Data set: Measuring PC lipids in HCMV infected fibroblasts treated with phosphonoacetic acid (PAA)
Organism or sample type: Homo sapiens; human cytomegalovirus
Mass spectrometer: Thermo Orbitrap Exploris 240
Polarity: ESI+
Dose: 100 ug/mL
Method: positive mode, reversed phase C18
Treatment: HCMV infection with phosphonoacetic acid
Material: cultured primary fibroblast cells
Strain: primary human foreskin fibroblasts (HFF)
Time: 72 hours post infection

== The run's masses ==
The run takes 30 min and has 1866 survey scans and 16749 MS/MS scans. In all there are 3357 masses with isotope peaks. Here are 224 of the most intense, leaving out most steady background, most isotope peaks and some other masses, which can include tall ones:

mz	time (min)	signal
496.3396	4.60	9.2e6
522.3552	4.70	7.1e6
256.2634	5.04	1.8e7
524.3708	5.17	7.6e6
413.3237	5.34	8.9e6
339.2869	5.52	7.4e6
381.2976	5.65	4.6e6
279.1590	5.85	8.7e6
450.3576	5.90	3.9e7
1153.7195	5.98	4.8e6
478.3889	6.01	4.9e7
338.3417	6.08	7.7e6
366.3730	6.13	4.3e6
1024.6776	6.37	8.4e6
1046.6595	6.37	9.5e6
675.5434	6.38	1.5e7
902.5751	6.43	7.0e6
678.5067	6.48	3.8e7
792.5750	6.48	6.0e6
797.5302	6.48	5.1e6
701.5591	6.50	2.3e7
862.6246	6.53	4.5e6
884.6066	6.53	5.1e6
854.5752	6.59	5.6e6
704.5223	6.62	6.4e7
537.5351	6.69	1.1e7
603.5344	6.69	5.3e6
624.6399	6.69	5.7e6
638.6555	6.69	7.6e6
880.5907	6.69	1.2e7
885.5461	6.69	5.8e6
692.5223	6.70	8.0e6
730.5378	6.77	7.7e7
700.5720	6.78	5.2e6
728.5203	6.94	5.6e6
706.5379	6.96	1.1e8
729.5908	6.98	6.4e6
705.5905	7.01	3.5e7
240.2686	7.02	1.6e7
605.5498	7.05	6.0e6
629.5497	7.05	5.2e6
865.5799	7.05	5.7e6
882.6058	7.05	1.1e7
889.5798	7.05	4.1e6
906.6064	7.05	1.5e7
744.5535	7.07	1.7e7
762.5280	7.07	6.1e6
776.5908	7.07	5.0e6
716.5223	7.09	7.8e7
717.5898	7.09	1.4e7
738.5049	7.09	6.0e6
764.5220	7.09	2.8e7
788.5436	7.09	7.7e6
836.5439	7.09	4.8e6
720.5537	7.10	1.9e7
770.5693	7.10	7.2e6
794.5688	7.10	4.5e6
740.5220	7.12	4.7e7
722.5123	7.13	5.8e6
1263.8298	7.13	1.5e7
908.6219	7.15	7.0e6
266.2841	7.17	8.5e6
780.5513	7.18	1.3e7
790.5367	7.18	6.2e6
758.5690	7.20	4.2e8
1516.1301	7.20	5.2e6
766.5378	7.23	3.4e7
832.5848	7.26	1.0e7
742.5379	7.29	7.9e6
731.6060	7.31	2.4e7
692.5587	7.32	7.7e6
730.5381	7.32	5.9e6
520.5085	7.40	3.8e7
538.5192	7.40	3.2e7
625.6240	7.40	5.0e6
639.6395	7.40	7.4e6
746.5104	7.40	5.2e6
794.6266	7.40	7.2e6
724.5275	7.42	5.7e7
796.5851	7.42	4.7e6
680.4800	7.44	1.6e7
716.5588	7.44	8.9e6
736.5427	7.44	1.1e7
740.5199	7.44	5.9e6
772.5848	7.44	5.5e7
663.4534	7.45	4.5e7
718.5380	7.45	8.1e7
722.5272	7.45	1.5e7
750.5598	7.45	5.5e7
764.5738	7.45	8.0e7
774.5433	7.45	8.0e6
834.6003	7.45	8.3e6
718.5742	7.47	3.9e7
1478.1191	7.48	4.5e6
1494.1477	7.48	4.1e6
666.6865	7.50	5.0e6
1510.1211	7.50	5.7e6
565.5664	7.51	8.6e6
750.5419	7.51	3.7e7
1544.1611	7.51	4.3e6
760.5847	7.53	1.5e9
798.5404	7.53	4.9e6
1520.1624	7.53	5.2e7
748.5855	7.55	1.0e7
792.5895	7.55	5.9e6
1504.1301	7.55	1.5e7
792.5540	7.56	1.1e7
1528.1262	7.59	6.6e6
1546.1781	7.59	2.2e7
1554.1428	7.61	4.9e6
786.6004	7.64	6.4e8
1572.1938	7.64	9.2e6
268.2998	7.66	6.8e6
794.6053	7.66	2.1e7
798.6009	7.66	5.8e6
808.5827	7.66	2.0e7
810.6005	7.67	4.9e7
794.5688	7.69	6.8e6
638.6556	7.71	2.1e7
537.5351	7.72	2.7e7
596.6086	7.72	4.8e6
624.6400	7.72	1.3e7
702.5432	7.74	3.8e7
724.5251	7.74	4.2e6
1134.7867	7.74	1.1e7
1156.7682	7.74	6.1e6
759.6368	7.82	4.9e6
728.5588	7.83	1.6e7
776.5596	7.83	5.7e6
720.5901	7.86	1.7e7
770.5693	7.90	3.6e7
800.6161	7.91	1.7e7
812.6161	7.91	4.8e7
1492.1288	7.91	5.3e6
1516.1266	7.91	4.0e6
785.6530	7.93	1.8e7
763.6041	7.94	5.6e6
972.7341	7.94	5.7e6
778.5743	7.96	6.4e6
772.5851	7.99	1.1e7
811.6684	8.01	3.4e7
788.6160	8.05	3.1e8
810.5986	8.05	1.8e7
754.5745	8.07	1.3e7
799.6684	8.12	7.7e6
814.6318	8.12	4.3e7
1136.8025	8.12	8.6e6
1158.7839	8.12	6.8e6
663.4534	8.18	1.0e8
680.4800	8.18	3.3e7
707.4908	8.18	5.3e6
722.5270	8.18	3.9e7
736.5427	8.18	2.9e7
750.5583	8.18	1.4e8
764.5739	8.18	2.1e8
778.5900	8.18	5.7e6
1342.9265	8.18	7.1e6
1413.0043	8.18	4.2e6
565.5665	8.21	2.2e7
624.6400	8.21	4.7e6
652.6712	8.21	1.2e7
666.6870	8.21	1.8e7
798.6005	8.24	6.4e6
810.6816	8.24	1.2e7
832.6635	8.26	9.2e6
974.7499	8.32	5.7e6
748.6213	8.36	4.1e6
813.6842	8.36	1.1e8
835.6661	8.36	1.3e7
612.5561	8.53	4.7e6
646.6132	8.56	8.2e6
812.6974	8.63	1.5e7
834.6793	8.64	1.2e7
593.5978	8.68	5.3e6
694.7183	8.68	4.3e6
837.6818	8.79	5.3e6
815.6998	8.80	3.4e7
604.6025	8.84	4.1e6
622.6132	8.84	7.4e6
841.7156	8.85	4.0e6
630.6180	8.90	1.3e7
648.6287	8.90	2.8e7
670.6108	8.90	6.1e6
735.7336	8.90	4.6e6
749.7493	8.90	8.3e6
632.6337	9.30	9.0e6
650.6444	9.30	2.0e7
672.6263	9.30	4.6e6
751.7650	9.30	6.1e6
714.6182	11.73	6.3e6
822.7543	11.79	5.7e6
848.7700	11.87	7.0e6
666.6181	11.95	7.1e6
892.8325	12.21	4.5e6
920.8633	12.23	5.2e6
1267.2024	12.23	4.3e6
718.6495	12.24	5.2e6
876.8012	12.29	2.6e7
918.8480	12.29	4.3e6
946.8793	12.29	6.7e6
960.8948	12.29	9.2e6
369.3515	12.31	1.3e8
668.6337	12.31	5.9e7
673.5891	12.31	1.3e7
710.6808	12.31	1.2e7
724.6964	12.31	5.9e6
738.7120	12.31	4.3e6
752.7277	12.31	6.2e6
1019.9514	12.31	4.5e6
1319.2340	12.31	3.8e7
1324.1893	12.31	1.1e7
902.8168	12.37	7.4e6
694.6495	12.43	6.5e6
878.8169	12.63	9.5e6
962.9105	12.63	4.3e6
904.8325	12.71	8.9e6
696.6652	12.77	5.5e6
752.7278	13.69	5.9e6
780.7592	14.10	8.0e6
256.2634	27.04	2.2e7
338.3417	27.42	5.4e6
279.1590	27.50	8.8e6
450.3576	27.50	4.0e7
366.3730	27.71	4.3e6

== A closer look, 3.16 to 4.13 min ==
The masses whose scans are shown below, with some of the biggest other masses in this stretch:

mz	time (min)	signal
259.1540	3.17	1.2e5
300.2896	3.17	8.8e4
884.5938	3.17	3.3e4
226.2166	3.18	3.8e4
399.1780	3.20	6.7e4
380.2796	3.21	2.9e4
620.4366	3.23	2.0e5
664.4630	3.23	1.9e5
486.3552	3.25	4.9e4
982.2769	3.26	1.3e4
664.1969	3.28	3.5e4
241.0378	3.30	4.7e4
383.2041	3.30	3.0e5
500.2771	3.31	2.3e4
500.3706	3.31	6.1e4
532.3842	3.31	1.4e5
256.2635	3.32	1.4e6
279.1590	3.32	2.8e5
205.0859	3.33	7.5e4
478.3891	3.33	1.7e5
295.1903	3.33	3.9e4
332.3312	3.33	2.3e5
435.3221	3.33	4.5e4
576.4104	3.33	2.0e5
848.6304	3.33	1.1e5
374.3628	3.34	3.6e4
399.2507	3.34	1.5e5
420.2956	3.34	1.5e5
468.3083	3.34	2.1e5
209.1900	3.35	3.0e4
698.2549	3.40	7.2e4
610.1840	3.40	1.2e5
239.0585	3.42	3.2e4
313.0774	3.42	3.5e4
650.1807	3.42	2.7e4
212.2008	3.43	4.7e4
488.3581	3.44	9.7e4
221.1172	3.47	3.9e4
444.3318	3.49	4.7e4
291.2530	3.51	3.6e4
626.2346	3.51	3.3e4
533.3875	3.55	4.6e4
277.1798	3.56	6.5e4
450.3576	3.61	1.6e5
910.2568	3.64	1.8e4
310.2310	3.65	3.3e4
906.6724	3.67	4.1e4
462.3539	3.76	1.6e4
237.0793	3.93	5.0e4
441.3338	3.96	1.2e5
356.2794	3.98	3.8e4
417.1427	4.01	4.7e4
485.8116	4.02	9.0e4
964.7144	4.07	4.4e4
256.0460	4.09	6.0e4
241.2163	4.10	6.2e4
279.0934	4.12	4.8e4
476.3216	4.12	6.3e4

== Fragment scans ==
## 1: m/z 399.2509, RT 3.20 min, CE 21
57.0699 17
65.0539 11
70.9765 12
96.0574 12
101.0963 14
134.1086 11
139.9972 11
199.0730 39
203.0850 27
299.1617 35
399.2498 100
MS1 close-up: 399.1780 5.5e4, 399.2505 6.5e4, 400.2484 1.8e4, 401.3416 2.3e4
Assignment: Tri(butoxyethyl)phosphate, CCCCOCCOP(=O)(OCCOCCCC)OCCOCCCC; C18H39O7P, [M+H]+. No standard was run. Confidence 0.98.
Chance of each structure for C18H39O7P [M+H]+: Tri(butoxyethyl)phosphate, CCCCOCCOP(=O)(OCCOCCCC)OCCOCCCC (0.98) | something else (0.02)
Annotated peaks: 399.2498 C18H40O7P+ (precursor) | 299.1617 C12H28O6P+ (piece *OP(=O)(OCCOCCCC)OCCOCCCC) | 199.0730 C6H16O5P+ | 134.1086 C10H14+• | 101.0963 C6H13O+ (piece *CCOCCCC) | 57.0699 C4H9+ (piece *CCCC)

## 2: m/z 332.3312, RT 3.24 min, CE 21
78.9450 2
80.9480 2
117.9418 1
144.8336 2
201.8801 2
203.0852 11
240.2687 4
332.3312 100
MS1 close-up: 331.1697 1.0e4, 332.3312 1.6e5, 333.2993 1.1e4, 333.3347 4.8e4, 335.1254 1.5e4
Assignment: Composition C23H42N+; not identified further.

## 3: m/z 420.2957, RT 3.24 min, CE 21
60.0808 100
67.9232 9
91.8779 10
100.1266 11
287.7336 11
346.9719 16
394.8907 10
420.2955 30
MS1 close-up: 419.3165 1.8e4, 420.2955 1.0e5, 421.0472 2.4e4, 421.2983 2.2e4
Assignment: Candidate ion formulas, none certain: C21H42NO7+, score 0.19.

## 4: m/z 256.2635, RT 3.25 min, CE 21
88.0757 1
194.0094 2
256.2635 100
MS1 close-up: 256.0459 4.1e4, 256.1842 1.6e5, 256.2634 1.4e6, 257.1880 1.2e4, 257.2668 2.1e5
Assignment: Composition C16H34NO+; not identified further. This scan alone may not settle the call.

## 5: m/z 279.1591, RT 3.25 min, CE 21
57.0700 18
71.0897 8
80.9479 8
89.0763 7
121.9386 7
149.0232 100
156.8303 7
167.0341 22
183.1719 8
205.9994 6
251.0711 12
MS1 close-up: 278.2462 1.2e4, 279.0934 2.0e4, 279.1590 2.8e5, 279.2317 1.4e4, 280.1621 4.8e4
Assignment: Ion C16H23O4+, likely [M+H]+ of C16H22O4; structure open. This scan alone may not settle the call. Confidence 0.93.
Annotated peaks: 167.0341 C8H7O4+ | 149.0232 C8H5O3+ | 57.0700 C4H9+

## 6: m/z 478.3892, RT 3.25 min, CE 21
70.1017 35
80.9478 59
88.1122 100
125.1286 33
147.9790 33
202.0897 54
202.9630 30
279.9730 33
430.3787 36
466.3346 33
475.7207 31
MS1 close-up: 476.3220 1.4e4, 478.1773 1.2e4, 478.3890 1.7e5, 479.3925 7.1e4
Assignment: Ion formula probably C29H52NO4+. Some main peaks are unassigned, so the spectrum may be mixed.

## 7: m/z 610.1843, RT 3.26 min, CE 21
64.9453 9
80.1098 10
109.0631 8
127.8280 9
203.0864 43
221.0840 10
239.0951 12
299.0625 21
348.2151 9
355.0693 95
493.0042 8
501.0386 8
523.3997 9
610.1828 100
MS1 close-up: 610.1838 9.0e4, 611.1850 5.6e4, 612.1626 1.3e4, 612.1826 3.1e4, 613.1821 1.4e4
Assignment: Likely siloxane background ion. This scan alone may not settle the call. Confidence 0.93.

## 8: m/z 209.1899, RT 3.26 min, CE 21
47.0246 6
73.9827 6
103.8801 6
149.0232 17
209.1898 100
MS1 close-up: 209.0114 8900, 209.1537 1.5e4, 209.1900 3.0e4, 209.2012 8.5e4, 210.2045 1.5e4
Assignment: Ion formula probably C14H25O+. This ion alone may not settle the call. The spectrum may be mixed.

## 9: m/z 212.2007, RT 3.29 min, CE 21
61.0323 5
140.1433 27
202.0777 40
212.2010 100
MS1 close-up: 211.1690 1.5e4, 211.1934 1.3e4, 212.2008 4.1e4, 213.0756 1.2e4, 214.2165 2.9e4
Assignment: Ion formula probably C13H26NO+. This scan alone may not settle the call.

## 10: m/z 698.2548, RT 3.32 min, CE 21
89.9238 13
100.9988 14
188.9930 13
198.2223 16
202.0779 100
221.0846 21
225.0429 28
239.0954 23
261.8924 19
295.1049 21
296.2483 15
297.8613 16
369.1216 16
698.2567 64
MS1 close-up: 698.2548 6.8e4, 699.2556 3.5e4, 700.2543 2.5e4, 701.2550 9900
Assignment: Likely siloxane background ion. This scan alone may not settle the call. Confidence 0.93.

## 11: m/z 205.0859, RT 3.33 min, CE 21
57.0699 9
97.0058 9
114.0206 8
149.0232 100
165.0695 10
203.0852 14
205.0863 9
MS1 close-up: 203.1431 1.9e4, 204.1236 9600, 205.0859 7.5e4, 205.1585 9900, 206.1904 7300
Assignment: Ion formula probably C12H13O3+. Confidence 0.88.
Annotated peaks: 205.0863 C12H13O3+ (precursor) | 149.0232 C8H5O3+ (loss of C4H8) | 57.0699 C4H9+

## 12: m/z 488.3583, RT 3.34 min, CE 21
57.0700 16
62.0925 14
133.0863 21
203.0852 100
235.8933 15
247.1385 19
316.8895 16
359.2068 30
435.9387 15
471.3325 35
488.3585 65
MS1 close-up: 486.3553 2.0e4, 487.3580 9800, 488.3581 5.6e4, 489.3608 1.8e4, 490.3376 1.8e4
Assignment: Ion formula probably C26H50NO7+. Confidence 0.60.
Chance of each structure for C26H46O7 [M+NH4]+: CC(C)(C)CC(C)(C)c1ccc(OCCOCCOCCOCCOCCOCCO)cc1 (0.22) | something else (0.78)
Annotated peaks: 488.3585 C26H50NO7+ (precursor) | 471.3325 C26H47O7+ (loss of NH3) | 359.2068 C18H31O7+ | 203.0852 C16H11+ | 57.0700 C4H9+

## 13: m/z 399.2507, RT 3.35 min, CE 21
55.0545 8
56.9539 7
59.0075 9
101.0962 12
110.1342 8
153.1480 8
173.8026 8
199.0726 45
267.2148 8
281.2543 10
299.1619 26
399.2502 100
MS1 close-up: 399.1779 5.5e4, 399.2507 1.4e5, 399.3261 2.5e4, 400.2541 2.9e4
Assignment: [M+H]+ of C18H39O7P; best candidate, uncertain: Tri(butoxyethyl)phosphate, CCCCOCCOP(=O)(OCCOCCCC)OCCOCCCC. Confidence 0.61. Class: Organic phosphoric acids and derivatives.
Chance of each structure for C18H39O7P [M+H]+: Tri(butoxyethyl)phosphate, CCCCOCCOP(=O)(OCCOCCCC)OCCOCCCC (0.71) | tris[1-(2-methylpropoxy)ethyl] phosphate, CC(C)COC(C)OP(=O)(OC(C)OCC(C)C)OC(C)OCC(C)C (0.07) | something else (0.22)
Annotated peaks: 399.2502 C18H40O7P+ (precursor) | 299.1619 C12H28O6P+ | 199.0726 C6H16O5P+ | 101.0962 C6H13O+ | 55.0545 C4H7+

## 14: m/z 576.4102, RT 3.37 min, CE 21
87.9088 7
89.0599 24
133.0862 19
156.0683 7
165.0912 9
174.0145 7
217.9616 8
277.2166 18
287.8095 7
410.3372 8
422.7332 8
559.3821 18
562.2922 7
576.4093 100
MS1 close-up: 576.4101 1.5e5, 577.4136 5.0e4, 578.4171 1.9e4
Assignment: Composition C30H58NO9+; not identified further. This scan alone may not settle the call.

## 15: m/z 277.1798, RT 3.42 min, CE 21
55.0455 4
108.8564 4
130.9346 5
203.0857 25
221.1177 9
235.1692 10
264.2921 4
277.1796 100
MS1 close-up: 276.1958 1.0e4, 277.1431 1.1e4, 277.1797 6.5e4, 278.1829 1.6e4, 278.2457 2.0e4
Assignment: Ion formula probably C17H25O3+.

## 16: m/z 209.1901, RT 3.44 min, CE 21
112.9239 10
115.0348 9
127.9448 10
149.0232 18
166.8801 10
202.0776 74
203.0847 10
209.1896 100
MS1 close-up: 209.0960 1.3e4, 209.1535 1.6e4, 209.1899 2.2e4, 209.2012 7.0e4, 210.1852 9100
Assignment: Ion formula probably C14H25O+. This ion alone may not settle the call. The spectrum may be mixed.

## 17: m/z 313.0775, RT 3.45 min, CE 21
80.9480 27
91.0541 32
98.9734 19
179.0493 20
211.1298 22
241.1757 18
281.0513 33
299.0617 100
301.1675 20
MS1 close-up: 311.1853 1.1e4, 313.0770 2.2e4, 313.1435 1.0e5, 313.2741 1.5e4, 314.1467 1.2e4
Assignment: Neutral losses: CH4O to 281.0513. The spectrum may be mixed.

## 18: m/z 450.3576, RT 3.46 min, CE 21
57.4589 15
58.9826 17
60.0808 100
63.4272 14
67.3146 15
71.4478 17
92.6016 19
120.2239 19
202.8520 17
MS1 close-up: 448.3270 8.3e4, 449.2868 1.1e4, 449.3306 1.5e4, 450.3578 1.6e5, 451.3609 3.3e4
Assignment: Ion formula probably C27H48NO4+. This scan alone may not settle the call. Some main peaks are unassigned, so the spectrum may be mixed.

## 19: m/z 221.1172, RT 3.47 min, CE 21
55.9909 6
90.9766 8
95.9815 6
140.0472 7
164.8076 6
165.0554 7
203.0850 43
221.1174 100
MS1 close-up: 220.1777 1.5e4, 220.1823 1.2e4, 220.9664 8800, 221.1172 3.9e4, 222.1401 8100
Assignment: Composition C13H17O3+; not identified further. This scan alone may not settle the call.

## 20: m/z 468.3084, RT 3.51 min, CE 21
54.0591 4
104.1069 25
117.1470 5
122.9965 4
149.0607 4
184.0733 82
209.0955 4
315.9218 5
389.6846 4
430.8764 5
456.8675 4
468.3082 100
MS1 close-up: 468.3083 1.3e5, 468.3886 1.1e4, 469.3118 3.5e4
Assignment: [M+H]+ of LPC 14:0, C22H46NO7P (rule-based lipid annotation). Branching and the place of the chain on the backbone are not determined.
Annotated peaks: 468.3082 C22H47NO7P+ (precursor) | 209.0955 C15H13O+ | 184.0733 C5H15NO4P+ | 104.1069 C5H14NO+

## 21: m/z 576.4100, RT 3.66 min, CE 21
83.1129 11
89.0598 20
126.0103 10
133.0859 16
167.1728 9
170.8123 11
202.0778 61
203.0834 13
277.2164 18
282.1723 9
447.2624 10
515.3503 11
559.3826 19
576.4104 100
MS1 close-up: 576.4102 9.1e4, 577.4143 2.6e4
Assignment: [M+NH4]+ of C30H54O9; best candidate, uncertain: Anapoe-X-114, CC(C)(C)CC(C)(C)c1ccc(OCCOCCOCCOCCOCCOCCOCCOCCO)cc1. This scan alone may not settle the call. Confidence 0.69.
Chance of each structure for C30H54O9 [M+NH4]+: Anapoe-X-114, CC(C)(C)CC(C)(C)c1ccc(OCCOCCOCCOCCOCCOCCOCCOCCO)cc1 (0.69) | CCCCCCCCc1ccc(OCCOCCOCCOCCOCCOCCOCCOCCO)cc1 (0.05) | something else (0.26)
Annotated peaks: 576.4104 C30H58NO9+ (precursor) | 559.3826 C30H55O9+ (loss of NH3) | 277.2164 C18H29O2+ | 202.0778 C16H10+• | 133.0859 C6H13O3+ | 89.0598 C4H9O2+

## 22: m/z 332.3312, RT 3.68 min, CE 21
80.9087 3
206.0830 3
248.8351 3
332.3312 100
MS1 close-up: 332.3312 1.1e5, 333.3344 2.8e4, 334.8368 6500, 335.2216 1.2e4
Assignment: Ion formula probably C23H42N+.

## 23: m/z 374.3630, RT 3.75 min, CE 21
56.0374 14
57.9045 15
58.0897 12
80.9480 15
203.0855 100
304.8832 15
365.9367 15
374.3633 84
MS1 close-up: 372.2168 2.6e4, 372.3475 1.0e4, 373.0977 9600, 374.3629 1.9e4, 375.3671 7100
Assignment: Candidate ion formulas, none certain: C22H48NO3+, score 0.15.

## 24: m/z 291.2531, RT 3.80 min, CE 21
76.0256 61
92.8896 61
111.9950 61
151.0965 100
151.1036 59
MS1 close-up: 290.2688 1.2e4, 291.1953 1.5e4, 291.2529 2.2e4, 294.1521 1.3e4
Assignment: Ion formula probably C16H35O4+. This scan alone may not settle the call.

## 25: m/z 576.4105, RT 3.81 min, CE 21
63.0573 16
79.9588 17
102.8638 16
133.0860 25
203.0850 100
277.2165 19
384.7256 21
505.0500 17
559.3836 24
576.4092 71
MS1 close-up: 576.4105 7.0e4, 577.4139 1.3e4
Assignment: Ion formula probably C30H58NO9+. The call may need more than this one scan. Confidence 0.68.
Chance of each structure for C30H54O9 [M+NH4]+: Anapoe-X-114, CC(C)(C)CC(C)(C)c1ccc(OCCOCCOCCOCCOCCOCCOCCOCCO)cc1 (0.28) | CCCCCCCCc1ccc(OCCOCCOCCOCCOCCOCCOCCOCCO)cc1 (0.19) | something else (0.53)
Annotated peaks: 576.4092 C30H58NO9+ (precursor) | 559.3836 C30H55O9+ (loss of NH3) | 277.2165 C18H29O2+ | 203.0850 C16H11+ | 133.0860 C6H13O3+

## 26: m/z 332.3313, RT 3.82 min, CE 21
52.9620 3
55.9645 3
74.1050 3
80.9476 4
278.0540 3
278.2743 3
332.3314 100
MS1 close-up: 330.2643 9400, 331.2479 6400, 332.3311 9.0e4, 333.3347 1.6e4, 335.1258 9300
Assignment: Ion formula probably C23H42N+. This scan alone may not settle the call.

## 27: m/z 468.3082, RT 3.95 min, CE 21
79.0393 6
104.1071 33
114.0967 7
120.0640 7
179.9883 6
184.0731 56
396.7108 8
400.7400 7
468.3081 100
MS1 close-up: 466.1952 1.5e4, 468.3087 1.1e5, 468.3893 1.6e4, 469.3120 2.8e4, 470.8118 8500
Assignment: Fragments are those of a lysophosphatidylcholine. Mass fits LPC 14:0, C22H46NO7P, as [M+H]+. The spectrum gives chain length, not branching or attachment site.
Annotated peaks: 468.3081 C22H47NO7P+ (precursor) | 184.0731 C5H15NO4P+ | 104.1071 C5H14NO+ | 79.0393 C2H7O3+

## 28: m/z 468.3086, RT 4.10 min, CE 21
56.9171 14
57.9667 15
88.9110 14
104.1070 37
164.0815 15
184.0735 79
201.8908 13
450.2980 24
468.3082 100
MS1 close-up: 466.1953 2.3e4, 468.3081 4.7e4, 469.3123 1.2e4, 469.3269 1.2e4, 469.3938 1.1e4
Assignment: [M+H]+ of LPC 14:0, C22H46NO7P (rule-based lipid annotation).
Annotated peaks: 468.3082 C22H47NO7P+ (precursor) | 450.2980 C22H45NO6P+ (loss of H2O) | 184.0735 C5H15NO4P+ | 104.1070 C5H14NO+

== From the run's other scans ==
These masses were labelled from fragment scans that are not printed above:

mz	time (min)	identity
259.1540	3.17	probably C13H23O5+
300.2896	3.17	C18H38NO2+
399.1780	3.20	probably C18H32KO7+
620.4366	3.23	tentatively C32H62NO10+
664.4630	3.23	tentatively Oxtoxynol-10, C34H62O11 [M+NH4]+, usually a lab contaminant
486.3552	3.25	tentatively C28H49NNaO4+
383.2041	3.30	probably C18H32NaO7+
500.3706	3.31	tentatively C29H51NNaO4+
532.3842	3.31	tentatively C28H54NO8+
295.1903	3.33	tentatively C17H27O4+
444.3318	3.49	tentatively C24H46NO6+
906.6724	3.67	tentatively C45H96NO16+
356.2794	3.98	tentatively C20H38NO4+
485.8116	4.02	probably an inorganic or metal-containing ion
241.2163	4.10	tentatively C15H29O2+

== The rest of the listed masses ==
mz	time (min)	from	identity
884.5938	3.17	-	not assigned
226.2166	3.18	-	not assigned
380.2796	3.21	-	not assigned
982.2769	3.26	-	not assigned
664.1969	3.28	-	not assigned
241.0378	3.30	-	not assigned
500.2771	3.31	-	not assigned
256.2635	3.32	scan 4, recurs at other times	probably C16H34NO+ (perhaps background, or a peak's tail)
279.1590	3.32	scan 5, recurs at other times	probably C16H22O4 [M+H]+ (perhaps background, or a peak's tail)
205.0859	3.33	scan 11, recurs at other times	tentatively C12H13O3+ (perhaps background, or a peak's tail)
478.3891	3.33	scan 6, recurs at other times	tentatively C29H52NO4+ (the spectrum may be mixed) (perhaps background, or a peak's tail)
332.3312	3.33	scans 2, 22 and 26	probably C23H42N+
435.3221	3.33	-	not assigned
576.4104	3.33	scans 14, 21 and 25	tentatively Anapoe-X-114, C30H54O9 [M+NH4]+, usually a lab contaminant
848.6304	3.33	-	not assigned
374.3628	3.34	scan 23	not assigned
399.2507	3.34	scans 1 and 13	Tri(butoxyethyl)phosphate, C18H39O7P [M+H]+, usually a lab contaminant
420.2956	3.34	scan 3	not assigned
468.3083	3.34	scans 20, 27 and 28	LPC 14:0, C22H46NO7P [M+H]+
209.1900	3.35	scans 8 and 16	tentatively C14H25O+ (the spectrum may be mixed)
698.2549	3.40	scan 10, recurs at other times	probably a siloxane background ion (perhaps background, or a peak's tail)
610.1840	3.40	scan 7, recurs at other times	probably a siloxane background ion (perhaps background, or a peak's tail)
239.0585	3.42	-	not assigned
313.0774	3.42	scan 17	not assigned
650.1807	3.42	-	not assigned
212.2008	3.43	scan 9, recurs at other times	tentatively C13H26NO+ (perhaps background, or a peak's tail)
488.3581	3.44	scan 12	tentatively C26H50NO7+
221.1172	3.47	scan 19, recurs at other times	probably C13H17O3+ (perhaps background, or a peak's tail)
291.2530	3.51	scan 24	tentatively C16H35O4+
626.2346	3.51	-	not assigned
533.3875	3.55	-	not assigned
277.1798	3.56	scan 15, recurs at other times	tentatively C17H25O3+ (perhaps background, or a peak's tail)
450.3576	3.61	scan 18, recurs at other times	tentatively C27H48NO4+ (the spectrum may be mixed) (perhaps background, or a peak's tail)
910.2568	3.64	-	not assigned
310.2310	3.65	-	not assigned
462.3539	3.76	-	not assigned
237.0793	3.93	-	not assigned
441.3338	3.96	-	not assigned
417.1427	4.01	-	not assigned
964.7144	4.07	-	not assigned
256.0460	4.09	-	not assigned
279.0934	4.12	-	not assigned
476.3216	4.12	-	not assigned